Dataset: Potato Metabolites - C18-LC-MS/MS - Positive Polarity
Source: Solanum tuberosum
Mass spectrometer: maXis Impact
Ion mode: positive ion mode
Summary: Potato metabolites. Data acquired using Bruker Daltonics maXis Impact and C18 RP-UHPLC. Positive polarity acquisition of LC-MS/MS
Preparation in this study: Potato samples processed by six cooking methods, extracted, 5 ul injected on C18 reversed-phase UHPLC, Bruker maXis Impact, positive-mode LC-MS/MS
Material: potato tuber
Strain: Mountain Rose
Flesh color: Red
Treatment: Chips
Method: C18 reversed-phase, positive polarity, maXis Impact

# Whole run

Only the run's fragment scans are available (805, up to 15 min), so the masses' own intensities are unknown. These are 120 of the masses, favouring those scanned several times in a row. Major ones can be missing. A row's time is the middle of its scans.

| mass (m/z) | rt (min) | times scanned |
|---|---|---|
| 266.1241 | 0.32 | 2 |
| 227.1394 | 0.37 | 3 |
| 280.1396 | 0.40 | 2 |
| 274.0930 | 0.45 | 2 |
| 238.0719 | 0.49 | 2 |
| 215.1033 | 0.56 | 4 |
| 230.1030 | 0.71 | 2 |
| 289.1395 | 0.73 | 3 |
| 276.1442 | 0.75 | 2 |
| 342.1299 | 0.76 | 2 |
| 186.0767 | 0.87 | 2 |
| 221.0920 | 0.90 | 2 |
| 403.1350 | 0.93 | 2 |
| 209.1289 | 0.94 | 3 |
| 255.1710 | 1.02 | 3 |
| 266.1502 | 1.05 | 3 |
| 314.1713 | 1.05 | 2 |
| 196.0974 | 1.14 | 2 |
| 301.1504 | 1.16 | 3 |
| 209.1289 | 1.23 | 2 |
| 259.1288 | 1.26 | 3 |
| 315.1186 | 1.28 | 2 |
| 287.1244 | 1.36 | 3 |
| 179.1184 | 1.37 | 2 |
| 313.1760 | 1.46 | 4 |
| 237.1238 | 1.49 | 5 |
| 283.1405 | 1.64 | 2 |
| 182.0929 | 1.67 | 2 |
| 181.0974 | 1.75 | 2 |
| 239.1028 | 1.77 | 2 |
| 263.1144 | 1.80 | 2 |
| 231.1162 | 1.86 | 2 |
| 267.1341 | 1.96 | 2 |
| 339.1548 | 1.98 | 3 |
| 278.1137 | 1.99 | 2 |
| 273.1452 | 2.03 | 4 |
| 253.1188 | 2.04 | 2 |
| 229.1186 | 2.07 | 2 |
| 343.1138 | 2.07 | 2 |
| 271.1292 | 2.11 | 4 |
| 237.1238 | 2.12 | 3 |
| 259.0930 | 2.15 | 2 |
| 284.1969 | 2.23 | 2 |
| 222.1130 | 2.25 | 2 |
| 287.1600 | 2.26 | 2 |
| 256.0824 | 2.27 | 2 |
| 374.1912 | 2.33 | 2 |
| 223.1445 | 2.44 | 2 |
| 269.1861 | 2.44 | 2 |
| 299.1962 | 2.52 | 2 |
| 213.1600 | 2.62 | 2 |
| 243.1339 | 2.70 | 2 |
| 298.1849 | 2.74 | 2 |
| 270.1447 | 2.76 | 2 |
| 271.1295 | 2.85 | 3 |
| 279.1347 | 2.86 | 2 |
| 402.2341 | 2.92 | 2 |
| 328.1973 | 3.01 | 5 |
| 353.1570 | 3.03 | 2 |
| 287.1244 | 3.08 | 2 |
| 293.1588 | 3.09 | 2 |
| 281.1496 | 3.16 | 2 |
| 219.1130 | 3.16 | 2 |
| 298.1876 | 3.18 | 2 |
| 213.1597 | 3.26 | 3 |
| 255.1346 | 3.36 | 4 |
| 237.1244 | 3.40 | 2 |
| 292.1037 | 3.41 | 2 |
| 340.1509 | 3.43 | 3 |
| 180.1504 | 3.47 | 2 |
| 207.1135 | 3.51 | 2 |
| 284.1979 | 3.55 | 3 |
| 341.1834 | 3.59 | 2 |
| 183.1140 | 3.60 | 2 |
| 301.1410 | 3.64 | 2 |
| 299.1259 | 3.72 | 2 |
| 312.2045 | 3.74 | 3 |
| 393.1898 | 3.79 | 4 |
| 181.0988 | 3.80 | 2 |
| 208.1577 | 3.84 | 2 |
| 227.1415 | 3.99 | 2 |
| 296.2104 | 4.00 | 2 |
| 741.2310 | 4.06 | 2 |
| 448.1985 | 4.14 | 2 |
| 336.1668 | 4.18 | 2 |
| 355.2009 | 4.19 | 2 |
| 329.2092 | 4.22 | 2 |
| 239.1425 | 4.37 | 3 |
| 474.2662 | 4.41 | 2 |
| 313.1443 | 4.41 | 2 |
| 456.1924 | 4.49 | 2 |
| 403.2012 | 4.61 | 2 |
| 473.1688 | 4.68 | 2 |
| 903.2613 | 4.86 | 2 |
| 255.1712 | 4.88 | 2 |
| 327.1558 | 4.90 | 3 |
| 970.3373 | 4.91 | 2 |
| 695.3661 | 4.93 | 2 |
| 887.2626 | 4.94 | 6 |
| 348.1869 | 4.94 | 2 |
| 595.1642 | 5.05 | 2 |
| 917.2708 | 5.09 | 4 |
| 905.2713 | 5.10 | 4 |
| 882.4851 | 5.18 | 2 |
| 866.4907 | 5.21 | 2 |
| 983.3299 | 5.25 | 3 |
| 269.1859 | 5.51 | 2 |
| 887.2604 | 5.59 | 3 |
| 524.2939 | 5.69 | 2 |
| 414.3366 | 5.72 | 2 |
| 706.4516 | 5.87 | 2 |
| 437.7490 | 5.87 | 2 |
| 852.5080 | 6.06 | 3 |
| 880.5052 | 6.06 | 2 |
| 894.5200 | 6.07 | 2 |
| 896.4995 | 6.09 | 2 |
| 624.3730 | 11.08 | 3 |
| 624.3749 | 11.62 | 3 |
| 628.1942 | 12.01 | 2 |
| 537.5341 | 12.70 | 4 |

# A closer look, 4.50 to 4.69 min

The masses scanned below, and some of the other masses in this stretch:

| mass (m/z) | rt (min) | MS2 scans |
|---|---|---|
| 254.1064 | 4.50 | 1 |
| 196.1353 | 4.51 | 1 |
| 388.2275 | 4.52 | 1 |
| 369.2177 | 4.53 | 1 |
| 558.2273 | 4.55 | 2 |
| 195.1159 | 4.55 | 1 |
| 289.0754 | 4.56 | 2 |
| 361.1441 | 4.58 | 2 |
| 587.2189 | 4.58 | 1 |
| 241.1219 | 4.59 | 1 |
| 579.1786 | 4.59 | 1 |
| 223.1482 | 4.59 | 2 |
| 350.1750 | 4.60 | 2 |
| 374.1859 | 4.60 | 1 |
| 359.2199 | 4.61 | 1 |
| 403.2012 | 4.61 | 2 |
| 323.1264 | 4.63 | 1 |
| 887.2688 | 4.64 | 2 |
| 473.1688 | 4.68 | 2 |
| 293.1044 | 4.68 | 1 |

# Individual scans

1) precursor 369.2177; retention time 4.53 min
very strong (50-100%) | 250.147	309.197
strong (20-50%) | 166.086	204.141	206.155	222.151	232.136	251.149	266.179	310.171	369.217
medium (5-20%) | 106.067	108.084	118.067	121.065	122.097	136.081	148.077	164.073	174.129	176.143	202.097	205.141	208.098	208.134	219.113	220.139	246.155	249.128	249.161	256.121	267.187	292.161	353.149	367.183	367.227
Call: Ion formula probably C22H29N2O3+. Estimated probability 0.61.
Peak formulas, by exact mass: 121.065 C8H9O+; 122.097 C8H12N+; 166.086 C9H12NO2+; 174.129 C12H16N+ (loss of C10H13NO3); 176.143 C12H18N+ (loss of C10H11NO3); 202.097 C13H14O2+•; 206.155 C13H20NO+ (loss of C9H9NO2); 208.098 C11H14NO3+ (loss of C11H15N); 208.134 C12H18NO2+ (loss of C10H11NO); 219.113 C12H15N2O2+ (loss of C10H14O); 249.128 C18H17O+ (loss of C4H12N2O2); 249.161 C14H21N2O2+ (loss of C8H8O); 250.147 C17H18N2+•; 256.121 C15H16N2O2+•; 266.179 C18H22N2+•; 267.187 C18H23N2+ (loss of C4H6O3); 309.197 C20H25N2O+ (loss of C2H4O2); 369.217 precursor

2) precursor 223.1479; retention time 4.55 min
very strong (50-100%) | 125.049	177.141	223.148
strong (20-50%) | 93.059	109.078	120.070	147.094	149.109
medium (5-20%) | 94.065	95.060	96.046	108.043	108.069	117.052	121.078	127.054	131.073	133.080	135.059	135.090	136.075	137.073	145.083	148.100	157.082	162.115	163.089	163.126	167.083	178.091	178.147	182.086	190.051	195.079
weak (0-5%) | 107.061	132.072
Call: Fragments with one fitting formula: 127.054 C10H7+.

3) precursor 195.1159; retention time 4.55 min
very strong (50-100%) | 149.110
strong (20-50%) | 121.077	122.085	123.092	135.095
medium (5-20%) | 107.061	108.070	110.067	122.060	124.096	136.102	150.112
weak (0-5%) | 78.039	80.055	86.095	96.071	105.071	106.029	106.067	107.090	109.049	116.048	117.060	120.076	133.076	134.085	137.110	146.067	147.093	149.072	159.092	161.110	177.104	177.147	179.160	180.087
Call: Neutral losses: CH2O2 to 149.110.

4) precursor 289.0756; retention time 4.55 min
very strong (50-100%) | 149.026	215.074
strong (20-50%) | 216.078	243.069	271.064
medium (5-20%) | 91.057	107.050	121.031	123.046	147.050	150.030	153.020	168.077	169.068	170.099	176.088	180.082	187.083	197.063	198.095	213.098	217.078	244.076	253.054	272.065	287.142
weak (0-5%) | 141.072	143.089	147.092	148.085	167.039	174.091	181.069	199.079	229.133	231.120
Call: Neutral losses: H2O to 271.064, CH2O2 to 243.069, C2H2O3 to 215.074. Fragments with one fitting formula: 107.050 C7H7O+.

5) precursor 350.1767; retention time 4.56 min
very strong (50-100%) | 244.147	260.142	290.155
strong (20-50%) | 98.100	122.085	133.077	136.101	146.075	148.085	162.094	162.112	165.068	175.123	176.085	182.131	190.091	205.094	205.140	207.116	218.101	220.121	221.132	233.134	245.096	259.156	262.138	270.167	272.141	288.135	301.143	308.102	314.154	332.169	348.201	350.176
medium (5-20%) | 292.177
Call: Neutral losses: 2 H2O to 314.154, C2H4O2 to 290.155, C5H7NO3 to 221.132.

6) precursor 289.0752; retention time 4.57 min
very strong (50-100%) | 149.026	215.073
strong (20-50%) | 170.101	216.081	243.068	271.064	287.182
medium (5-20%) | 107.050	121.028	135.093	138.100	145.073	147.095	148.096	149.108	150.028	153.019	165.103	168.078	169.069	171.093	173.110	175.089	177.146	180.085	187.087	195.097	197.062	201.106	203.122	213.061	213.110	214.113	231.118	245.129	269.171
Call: Neutral losses: H2O to 271.064. Fragments with one fitting formula: 107.050 C7H7O+.

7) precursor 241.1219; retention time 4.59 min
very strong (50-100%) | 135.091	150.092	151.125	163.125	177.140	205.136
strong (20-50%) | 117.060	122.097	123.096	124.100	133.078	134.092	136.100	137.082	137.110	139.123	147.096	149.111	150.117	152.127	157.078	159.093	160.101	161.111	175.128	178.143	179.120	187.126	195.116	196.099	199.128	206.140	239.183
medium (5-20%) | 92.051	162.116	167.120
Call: Neutral losses: CH2O2 to 195.116. Fragments with one fitting formula: 139.123 C8H15N2+, 122.097 C8H12N+.

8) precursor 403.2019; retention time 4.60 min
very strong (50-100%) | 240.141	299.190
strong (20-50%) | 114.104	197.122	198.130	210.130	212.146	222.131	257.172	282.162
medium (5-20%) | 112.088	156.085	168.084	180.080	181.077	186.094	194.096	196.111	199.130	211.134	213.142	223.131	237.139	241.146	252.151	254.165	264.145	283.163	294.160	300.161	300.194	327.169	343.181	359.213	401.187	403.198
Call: Neutral losses: CO2 to 359.213, C2H4O2 to 343.181.

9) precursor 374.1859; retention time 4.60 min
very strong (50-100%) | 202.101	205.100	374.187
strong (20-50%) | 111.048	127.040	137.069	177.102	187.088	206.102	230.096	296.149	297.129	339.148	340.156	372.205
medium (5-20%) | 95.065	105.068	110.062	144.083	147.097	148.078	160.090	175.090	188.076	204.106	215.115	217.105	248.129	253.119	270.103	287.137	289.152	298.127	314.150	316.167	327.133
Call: Neutral losses: H2O + NH3 to 339.148. Fragments with one fitting formula: 127.040 C6H7O3+.

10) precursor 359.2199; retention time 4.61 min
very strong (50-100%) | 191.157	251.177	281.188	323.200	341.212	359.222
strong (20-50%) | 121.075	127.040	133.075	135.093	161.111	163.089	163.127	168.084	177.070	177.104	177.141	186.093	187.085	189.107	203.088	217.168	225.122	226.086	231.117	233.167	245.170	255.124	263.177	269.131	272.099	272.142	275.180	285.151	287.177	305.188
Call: Ion formula probably C22H31O4+. Some main peaks are unassigned, so the spectrum may be mixed.

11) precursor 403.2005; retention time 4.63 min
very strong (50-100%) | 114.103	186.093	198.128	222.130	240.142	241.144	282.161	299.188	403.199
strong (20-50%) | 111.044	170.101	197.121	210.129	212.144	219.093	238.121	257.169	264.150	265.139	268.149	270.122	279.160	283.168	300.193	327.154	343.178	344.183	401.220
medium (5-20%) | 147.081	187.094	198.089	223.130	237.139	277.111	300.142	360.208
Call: Neutral losses: C2H4O2 to 343.178.

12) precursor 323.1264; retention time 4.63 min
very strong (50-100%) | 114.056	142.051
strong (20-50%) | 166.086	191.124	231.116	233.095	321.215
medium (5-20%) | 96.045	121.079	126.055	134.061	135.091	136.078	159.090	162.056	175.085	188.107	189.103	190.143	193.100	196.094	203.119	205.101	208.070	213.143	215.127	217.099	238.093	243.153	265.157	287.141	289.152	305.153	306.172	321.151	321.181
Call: Fragments with one fitting formula: 114.056 C5H8NO2+.

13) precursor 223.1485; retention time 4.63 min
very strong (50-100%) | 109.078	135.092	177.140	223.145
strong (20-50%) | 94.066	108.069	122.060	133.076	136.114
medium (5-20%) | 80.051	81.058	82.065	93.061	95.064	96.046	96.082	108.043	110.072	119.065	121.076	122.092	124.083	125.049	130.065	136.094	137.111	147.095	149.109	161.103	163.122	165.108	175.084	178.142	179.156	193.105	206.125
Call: No confident match or formula.

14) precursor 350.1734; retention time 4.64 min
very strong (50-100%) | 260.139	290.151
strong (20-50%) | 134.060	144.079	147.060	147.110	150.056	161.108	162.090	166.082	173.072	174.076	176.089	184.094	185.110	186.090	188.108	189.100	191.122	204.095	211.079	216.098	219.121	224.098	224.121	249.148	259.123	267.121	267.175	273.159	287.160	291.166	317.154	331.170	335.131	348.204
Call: Ion C17H24N3O5+, likely [M+H]+ of C17H23N3O5; structure open. A better scan would help confirm this. Estimated probability 0.71.
Peak formulas, by exact mass: 134.060 C8H8NO+; 150.056 C8H8NO2+; 161.108 C10H13N2+ (loss of C7H11NO5); 162.090 C10H12NO+ (loss of C7H12N2O4); 166.082 C4H12N3O4+ (loss of C13H12O); 173.072 C10H9N2O+ (loss of C7H15NO4); 174.076 C7H12NO4+ (loss of C10H12N2O); 186.090 C12H12NO+ (loss of C5H12N2O4); 188.108 C12H14NO+ (loss of C5H10N2O4); 216.098 C8H14N3O4+ (loss of C9H10O); 224.121 C16H16O+•; 249.148 C15H21O3+ (loss of C2H3N3O2); 260.139 C14H18N3O2+ (loss of C3H6O3); 273.159 C16H21N2O2+ (loss of CH3NO3)

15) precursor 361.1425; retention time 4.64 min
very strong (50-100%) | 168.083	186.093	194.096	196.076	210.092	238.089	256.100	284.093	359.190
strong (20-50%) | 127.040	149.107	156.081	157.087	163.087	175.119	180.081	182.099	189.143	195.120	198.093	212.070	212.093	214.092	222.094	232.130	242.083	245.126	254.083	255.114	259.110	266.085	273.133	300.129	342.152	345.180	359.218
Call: Ion formula probably C18H21N2O6+. A better scan would help confirm this.

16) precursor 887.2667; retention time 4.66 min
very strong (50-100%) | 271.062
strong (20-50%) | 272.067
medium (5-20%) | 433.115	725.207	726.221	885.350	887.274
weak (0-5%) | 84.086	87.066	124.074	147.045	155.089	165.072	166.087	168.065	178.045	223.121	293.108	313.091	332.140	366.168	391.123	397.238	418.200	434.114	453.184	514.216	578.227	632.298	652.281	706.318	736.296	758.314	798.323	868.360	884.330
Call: Ion C42H47O21+, likely [M]+ of C42H47O21; structure open. Estimated probability 0.87.
Chance of each structure for C42H47O21 [M]+: Pelargonidin 3-(4'''-p-coumarylrutinoside)-5-glucoside, CC1OC(OCC2OC(Oc3cc4c(OC5OC(CO)C(O)C(O)C5O)cc(O)cc4[o+]c3-c3ccc(O)cc3)C(O)C(O)C2O)C(O)C(O)C1OC(=O)C=Cc1ccc(O)cc1 (0.46); none of these (0.54)
Peak formulas, by exact mass: 271.062 C15H11O5+; 725.207 C36H37O16+ (loss of C6H10O5)

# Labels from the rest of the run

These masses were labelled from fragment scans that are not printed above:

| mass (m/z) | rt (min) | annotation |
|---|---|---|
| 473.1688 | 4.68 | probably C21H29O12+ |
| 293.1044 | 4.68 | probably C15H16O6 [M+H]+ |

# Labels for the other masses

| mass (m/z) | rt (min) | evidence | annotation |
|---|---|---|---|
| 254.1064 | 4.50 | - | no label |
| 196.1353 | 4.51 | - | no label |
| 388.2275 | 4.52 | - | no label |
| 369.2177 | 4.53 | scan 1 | tentatively C22H29N2O3+ |
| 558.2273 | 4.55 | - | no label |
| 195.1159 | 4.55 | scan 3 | no label |
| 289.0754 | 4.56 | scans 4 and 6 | no label |
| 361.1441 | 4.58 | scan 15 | tentatively C18H21N2O6+ |
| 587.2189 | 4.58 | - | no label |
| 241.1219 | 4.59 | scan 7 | no label |
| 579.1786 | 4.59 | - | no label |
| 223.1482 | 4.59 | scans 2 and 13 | no label |
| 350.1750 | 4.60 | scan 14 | probably C17H23N3O5 [M+H]+ |
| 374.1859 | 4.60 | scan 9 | no label |
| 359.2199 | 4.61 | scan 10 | tentatively C22H31O4+ (the spectrum may be mixed) |
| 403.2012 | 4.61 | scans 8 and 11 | no label |
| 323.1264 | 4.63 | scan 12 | no label |
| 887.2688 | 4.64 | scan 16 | probably C42H47O21 [M]+ |